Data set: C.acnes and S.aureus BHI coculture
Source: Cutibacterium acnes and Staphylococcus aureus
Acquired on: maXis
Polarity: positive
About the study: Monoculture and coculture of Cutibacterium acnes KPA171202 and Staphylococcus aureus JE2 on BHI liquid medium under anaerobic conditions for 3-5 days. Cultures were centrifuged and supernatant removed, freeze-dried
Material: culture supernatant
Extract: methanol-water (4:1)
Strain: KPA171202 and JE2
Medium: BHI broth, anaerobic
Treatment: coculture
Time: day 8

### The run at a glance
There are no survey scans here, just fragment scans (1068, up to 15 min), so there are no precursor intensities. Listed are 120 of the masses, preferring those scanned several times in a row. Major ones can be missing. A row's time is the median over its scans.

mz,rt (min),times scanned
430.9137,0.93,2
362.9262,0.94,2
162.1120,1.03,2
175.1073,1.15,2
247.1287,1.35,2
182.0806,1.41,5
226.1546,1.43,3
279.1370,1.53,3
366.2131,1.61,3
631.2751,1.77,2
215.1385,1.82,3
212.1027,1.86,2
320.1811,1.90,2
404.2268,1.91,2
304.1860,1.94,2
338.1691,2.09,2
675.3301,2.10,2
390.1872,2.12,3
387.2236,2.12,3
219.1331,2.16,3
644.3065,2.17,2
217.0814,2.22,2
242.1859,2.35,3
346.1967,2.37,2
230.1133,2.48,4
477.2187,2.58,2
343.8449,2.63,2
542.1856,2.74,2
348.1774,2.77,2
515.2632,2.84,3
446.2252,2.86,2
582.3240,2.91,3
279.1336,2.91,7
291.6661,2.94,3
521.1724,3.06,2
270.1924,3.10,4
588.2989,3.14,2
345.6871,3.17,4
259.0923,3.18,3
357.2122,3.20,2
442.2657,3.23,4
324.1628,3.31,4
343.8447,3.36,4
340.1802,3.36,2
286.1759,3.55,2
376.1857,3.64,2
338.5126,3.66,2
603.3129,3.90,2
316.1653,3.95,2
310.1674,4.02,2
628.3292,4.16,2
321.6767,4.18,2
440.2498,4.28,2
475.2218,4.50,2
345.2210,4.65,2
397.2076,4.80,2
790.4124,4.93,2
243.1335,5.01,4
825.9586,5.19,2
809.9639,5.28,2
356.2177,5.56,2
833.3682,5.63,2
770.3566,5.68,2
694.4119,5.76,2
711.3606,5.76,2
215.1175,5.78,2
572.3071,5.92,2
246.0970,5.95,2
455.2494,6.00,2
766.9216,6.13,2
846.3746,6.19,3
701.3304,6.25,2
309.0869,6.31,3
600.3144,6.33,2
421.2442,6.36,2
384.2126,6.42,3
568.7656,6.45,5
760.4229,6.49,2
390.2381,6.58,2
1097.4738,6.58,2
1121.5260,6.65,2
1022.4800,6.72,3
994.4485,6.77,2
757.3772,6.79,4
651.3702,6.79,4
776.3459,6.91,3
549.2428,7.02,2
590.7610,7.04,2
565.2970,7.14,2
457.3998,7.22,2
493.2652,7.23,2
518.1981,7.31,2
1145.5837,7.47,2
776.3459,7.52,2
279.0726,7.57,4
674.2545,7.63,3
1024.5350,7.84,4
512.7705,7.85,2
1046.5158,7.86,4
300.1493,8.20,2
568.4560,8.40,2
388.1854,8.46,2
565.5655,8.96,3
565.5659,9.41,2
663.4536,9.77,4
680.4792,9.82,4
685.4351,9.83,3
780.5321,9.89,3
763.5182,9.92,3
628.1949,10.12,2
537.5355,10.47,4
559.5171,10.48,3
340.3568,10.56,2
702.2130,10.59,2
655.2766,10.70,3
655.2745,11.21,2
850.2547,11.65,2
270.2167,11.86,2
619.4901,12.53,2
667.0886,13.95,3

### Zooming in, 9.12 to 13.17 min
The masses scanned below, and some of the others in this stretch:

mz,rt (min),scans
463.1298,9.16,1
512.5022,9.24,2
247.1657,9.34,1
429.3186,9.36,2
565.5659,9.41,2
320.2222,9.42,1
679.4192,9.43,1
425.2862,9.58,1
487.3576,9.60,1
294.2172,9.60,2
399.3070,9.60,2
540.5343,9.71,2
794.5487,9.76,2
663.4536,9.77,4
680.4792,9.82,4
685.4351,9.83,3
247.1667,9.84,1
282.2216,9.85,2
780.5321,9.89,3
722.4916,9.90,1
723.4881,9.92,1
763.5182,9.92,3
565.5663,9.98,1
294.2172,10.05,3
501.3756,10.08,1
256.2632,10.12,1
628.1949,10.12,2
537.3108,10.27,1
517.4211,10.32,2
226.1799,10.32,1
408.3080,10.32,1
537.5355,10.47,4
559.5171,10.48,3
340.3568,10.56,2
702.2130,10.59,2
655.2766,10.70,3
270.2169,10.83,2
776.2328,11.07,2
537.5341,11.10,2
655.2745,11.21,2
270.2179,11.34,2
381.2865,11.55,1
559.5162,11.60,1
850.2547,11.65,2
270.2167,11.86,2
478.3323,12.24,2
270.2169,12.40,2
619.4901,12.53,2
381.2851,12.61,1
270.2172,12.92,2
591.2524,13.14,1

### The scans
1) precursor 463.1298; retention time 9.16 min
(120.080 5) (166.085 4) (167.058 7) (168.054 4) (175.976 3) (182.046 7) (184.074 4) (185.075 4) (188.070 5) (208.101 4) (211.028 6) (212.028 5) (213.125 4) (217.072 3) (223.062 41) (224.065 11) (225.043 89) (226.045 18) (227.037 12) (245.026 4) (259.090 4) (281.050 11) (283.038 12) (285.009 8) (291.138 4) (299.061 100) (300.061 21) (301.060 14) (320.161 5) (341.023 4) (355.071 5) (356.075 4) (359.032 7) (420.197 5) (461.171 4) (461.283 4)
No confident formula. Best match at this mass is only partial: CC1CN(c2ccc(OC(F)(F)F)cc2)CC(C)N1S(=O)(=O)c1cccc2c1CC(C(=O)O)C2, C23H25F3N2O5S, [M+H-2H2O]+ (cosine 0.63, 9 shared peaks).

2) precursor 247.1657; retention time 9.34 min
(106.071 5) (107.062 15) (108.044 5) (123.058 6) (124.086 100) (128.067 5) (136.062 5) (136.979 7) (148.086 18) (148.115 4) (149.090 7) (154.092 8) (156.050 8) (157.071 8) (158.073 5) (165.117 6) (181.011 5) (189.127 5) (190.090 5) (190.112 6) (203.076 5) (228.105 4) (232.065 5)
Peaks explained: 148.086 C8H10N3+, 124.086 C6H10N3+. Ion formula probably C12H19N6+. Estimated probability 0.89.

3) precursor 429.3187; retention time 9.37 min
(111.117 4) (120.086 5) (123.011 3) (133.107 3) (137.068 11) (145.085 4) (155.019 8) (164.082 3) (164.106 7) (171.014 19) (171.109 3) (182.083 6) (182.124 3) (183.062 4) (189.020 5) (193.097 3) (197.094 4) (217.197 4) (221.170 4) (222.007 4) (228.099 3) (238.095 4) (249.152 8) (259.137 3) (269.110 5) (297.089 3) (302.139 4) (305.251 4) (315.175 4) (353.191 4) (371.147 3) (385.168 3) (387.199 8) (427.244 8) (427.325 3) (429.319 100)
By mass alone: 111.117 C8H15+. No confident formula. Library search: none.

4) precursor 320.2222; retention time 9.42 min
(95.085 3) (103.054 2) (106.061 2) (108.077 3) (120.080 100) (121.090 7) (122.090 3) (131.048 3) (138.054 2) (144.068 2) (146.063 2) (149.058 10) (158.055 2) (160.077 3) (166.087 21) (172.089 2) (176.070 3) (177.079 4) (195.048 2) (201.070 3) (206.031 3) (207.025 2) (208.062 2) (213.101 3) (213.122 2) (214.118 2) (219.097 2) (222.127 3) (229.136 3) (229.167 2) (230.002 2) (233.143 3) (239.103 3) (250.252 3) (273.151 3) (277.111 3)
Fragments: 149.058 C9H9O2+, 120.080 C8H10N+. Likely Phe-C10:0, CCCCCCCCCC(=O)NC(Cc1ccccc1)C(=O)O or a close isomer (C19H29NO3, [M+H]+). Estimated probability 0.74. Class: Carboxylic acids and derivatives.
Structure candidates for C19H29NO3 [M+H]+, most likely first: 43% Phe-C10:0, CCCCCCCCCC(=O)NC(Cc1ccccc1)C(=O)O | 3% 2-(3,7-dimethyloctanoylamino)-3-phenylpropanoic acid, CC(C)CCCC(C)CC(=O)NC(Cc1ccccc1)C(=O)O | 54% not listed

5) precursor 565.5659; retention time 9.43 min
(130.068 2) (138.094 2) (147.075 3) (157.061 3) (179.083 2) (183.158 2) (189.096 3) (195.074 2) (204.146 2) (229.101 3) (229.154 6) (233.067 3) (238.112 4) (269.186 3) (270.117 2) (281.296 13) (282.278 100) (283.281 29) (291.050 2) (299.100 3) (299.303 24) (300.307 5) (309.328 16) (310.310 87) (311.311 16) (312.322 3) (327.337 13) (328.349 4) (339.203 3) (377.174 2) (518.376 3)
Likely N-[2-(hexadecanoylamino)ethyl]octadecanamide, CCCCCCCCCCCCCCCCCC(=O)NCCNC(=O)CCCCCCCCCCCCCCC or a close isomer (C36H72N2O2, [M+H]+). Estimated probability 0.74. Class: Fatty Acyls. A better scan would help confirm this.

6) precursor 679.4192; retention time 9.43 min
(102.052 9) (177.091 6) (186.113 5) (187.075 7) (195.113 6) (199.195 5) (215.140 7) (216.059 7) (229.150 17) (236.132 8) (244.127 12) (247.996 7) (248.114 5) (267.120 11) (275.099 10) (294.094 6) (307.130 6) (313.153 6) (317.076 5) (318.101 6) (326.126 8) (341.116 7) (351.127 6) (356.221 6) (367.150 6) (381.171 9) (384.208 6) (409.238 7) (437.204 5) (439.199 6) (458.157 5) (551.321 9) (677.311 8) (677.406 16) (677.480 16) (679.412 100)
Ion formula probably C39H60NaO8+. Another ion of the same compound would help confirm this.

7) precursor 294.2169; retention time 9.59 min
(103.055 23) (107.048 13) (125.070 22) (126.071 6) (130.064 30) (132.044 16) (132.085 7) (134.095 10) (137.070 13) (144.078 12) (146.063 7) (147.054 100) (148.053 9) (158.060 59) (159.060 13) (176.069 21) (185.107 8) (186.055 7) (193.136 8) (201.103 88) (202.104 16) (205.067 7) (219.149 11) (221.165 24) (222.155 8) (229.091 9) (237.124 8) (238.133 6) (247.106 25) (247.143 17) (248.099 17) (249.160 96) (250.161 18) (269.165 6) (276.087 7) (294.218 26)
Ion formula probably C16H28N3O2+. A better scan would help confirm this.

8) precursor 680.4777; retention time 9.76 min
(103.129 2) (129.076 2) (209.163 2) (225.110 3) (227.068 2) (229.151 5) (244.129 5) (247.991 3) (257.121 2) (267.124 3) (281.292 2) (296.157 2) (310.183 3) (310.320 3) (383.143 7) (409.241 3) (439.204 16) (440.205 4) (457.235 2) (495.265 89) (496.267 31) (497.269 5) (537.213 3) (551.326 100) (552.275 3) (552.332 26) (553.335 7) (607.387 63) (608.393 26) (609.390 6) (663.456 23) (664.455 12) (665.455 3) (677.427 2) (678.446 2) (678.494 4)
Assigned ions: 607.387 C38H56O4P+, 551.326 C34H48O4P+, 495.265 C30H40O4P+. [M+NH4]+ of C42H63O4P, probably Tris(2,4-di-tert-butylphenyl)phosphate, CC(C)(C)c1ccc(OP(=O)(Oc2ccc(C(C)(C)C)cc2C(C)(C)C)Oc2ccc(C(C)(C)C)cc2C(C)(C)C)c(C(C)(C)C)c1. Estimated probability 0.79.
Structure candidates for C42H63O4P [M+NH4]+, most likely first: 79% Tris(2,4-di-tert-butylphenyl)phosphate, CC(C)(C)c1ccc(OP(=O)(Oc2ccc(C(C)(C)C)cc2C(C)(C)C)Oc2ccc(C(C)(C)C)cc2C(C)(C)C)c(C(C)(C)C)c1 | 21% not listed

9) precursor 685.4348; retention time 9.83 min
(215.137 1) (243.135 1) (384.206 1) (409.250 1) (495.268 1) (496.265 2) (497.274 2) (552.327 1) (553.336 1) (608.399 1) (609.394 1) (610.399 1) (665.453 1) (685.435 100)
Elutes with scan 8, and together they fit one molecule, C42H63O4P, as [M+NH4]+ there and [M+Na]+ here. So this ion is probably C42H63NaO4P+.

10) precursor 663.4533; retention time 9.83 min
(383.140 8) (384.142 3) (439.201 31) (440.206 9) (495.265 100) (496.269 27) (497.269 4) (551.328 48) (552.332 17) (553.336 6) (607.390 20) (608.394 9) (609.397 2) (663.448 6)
Elutes with scan 8, and together they fit one molecule, C42H63O4P, as [M+NH4]+ there and [M+H]+ here. Level 2: Tris(2,4-di-tert-butylphenyl)phosphate | C42H63O4P | [M+H]+ | CC(C)(C)c1ccc(OP(=O)(Oc2ccc(C(C)(C)C)cc2C(C)(C)C)Oc2ccc(C(C)(C)C)cc2C(C)(C)C)c(C(C)(C)C)c1 No standard was run, so an isomer is possible.

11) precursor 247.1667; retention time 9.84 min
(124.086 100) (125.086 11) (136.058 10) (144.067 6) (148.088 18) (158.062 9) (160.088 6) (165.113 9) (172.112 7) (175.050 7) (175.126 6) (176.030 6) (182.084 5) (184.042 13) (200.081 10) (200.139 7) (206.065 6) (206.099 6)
The ion is C12H19N6+. A better scan would help confirm this. Estimated probability 0.93.

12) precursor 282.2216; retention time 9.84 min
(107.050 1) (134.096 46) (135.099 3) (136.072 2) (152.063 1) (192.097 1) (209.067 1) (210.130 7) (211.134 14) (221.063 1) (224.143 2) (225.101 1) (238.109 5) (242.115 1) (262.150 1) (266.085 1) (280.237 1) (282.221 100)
[M+H]+ of C20H27N; a weak lead is DBDPA, CC(C)(C)c1ccc(Nc2ccc(C(C)(C)C)cc2)cc1 or something close to it. A better scan would help confirm this. Estimated probability 0.53.
Structure candidates for C20H27N [M+H]+, most likely first: 25% DBDPA, CC(C)(C)c1ccc(Nc2ccc(C(C)(C)C)cc2)cc1 | 75% not listed

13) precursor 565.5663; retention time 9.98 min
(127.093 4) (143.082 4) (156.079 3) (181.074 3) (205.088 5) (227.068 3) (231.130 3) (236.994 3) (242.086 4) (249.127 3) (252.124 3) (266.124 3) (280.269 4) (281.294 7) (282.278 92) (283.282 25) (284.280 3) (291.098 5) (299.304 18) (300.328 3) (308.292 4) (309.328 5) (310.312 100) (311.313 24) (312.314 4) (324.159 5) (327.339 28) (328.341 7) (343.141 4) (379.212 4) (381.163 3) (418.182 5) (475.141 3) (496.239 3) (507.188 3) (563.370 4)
The ion is C36H73N2O2+. A better scan would help confirm this.

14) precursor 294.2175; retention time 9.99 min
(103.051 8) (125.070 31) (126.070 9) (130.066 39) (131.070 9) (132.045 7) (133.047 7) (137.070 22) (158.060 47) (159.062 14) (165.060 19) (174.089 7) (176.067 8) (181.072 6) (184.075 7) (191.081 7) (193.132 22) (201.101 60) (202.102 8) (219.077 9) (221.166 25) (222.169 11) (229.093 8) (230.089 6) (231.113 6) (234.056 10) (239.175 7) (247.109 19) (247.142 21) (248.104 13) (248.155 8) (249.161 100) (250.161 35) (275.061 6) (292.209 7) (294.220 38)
By mass alone: 137.070 C7H9N2O+, 125.070 C6H9N2O+. No confident formula. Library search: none.

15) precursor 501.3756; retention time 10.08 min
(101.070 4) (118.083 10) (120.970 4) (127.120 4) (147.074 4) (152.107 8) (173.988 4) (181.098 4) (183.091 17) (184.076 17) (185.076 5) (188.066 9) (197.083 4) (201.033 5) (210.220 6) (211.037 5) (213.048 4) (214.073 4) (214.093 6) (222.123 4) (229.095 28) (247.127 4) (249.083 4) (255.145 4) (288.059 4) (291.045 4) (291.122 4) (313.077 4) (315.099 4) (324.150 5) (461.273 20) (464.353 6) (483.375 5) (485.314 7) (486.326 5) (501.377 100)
By mass alone: 152.107 C9H14NO+, 101.070 C4H9N2O+. No confident formula. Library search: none.

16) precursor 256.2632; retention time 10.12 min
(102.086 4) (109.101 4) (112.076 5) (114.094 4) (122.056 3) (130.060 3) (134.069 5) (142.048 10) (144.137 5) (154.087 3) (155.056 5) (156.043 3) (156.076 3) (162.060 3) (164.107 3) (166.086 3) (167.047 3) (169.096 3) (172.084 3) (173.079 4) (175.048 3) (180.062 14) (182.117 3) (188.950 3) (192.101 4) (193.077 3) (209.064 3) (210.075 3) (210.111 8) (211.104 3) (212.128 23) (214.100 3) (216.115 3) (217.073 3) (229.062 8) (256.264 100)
Assigned product ions: 144.137 C8H18NO+, 109.101 C8H13+. Ion formula probably C16H34NO+.

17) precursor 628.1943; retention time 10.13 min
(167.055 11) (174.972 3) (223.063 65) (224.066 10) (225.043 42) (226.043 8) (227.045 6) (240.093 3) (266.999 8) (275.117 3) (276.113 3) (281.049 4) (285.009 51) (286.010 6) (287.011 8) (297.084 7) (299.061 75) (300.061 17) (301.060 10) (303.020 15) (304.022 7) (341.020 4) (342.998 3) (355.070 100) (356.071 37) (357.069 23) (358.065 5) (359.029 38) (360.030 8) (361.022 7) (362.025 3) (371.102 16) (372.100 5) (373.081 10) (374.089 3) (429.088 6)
Reads as siloxane background ion. Estimated probability 0.95.

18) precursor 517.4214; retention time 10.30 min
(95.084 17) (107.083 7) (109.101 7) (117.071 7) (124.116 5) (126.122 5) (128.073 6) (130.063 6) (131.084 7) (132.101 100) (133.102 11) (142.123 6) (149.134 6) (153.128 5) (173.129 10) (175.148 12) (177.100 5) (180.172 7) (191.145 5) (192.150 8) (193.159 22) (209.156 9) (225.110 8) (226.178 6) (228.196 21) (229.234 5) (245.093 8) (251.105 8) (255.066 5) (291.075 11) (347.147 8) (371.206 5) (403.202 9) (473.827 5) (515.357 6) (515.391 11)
By mass alone: 131.084 C10H11+, 109.101 C8H13+. No confident formula. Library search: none.

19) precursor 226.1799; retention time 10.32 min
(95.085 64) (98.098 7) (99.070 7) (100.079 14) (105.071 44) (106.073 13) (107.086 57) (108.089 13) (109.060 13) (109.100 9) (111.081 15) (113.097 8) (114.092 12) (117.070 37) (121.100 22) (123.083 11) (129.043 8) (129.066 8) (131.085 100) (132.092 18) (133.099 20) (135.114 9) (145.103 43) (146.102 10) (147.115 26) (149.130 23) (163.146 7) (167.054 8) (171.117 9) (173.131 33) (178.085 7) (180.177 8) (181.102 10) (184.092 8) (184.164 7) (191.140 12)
The ion is C13H24NO2+. A better scan would help confirm this. Estimated probability 0.96.

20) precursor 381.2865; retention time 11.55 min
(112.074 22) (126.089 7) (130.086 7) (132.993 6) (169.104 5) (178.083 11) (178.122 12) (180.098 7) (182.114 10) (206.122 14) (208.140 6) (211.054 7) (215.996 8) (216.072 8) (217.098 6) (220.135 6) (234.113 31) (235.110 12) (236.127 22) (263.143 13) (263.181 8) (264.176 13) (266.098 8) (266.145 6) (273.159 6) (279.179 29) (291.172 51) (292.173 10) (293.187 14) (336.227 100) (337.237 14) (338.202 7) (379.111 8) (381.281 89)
Neutral losses: C2H7N to 336.227. By mass alone: 130.086 C6H12NO2+. No confident formula. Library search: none.

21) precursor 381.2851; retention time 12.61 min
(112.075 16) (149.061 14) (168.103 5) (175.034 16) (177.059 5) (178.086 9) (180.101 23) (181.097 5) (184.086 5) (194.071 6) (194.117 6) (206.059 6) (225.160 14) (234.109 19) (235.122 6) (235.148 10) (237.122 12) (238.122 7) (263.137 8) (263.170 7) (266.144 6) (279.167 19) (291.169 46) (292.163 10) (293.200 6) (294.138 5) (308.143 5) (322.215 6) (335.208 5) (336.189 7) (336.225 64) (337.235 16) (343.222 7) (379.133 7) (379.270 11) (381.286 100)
Ion formula probably C20H37N4O3+. A better scan would help confirm this.

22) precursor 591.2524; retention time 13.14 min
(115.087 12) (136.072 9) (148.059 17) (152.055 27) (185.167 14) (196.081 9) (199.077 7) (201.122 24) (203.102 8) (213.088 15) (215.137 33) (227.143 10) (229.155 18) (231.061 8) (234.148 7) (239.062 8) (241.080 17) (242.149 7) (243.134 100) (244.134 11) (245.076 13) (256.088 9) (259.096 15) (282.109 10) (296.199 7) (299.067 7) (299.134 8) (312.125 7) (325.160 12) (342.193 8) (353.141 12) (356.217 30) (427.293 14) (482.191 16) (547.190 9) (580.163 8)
No confident formula. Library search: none.

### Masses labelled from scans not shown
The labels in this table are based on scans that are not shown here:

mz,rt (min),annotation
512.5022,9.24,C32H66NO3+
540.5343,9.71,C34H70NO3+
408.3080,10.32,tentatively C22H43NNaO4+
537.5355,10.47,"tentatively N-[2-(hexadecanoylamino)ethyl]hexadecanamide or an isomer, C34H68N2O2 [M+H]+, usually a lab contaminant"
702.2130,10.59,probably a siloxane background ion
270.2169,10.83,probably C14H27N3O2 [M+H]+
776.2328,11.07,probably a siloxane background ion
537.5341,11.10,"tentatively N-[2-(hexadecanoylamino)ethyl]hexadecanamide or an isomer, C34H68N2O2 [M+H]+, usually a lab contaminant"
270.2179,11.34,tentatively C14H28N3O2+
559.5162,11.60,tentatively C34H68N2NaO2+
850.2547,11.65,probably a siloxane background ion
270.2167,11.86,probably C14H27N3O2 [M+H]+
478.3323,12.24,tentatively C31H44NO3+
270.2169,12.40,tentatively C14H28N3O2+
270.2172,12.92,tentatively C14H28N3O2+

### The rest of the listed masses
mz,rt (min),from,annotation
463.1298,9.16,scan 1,unknown
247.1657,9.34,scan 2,tentatively C12H19N6+
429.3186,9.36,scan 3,unknown
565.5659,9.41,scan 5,"likely N-[2-(hexadecanoylamino)ethyl]octadecanamide or an isomer, C36H72N2O2 [M+H]+, usually a lab contaminant"
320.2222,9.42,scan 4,"likely Phe-C10:0 or an isomer, C19H29NO3 [M+H]+"
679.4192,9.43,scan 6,tentatively C39H60NaO8+
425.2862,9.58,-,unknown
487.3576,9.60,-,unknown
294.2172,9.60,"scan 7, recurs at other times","tentatively C16H28N3O2+ (perhaps background, or a peak's tail)"
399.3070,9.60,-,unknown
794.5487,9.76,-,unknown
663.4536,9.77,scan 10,"putatively Tris(2,4-di-tert-butylphenyl)phosphate, C42H63O4P [M+H]+, usually a lab contaminant"
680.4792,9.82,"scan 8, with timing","probably [M+NH4]+ of the molecule that gives 663.4536 (putatively Tris(2,4-di-tert-butylphenyl)phosphate), usually a lab contaminant"
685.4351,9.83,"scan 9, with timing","probably [M+Na]+ of the molecule that gives 663.4536 (putatively Tris(2,4-di-tert-butylphenyl)phosphate), usually a lab contaminant"
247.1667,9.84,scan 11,probably C12H19N6+
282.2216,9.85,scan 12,"tentatively DBDPA or an isomer, C20H27N [M+H]+, usually a lab contaminant"
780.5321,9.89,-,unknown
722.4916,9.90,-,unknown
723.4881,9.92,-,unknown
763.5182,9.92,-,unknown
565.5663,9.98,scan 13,probably C36H73N2O2+
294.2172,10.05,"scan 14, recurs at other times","unknown (perhaps background, or a peak's tail)"
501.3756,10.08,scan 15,unknown
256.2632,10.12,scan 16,tentatively C16H34NO+
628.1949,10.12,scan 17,probably a siloxane background ion
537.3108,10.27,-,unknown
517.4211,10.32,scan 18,unknown
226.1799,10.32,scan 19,probably C13H24NO2+
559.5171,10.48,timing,"probably [M+Na]+ of the molecule that gives 537.5355 (tentatively N-[2-(hexadecanoylamino)ethyl]hexadecanamide or an isomer), usually a lab contaminant"
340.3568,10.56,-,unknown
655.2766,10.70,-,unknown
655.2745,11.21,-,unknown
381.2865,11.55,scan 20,unknown
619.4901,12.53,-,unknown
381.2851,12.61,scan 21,tentatively C20H37N4O3+
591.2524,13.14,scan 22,unknown

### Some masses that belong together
- At 9.77 min, 3 masses probably come from one molecule, putatively Tris(2,4-di-tert-butylphenyl)phosphate (C42H63O4P), usually a lab contaminant: 663.4536 [M+H]+, 685.4351 [M+Na]+ and 680.4792 [M+NH4]+.
- At 10.47 min, 2 masses probably come from one molecule, tentatively N-[2-(hexadecanoylamino)ethyl]hexadecanamide or an isomer (C34H68N2O2), usually a lab contaminant: 537.5355 [M+H]+ and 559.5171 [M+Na]+.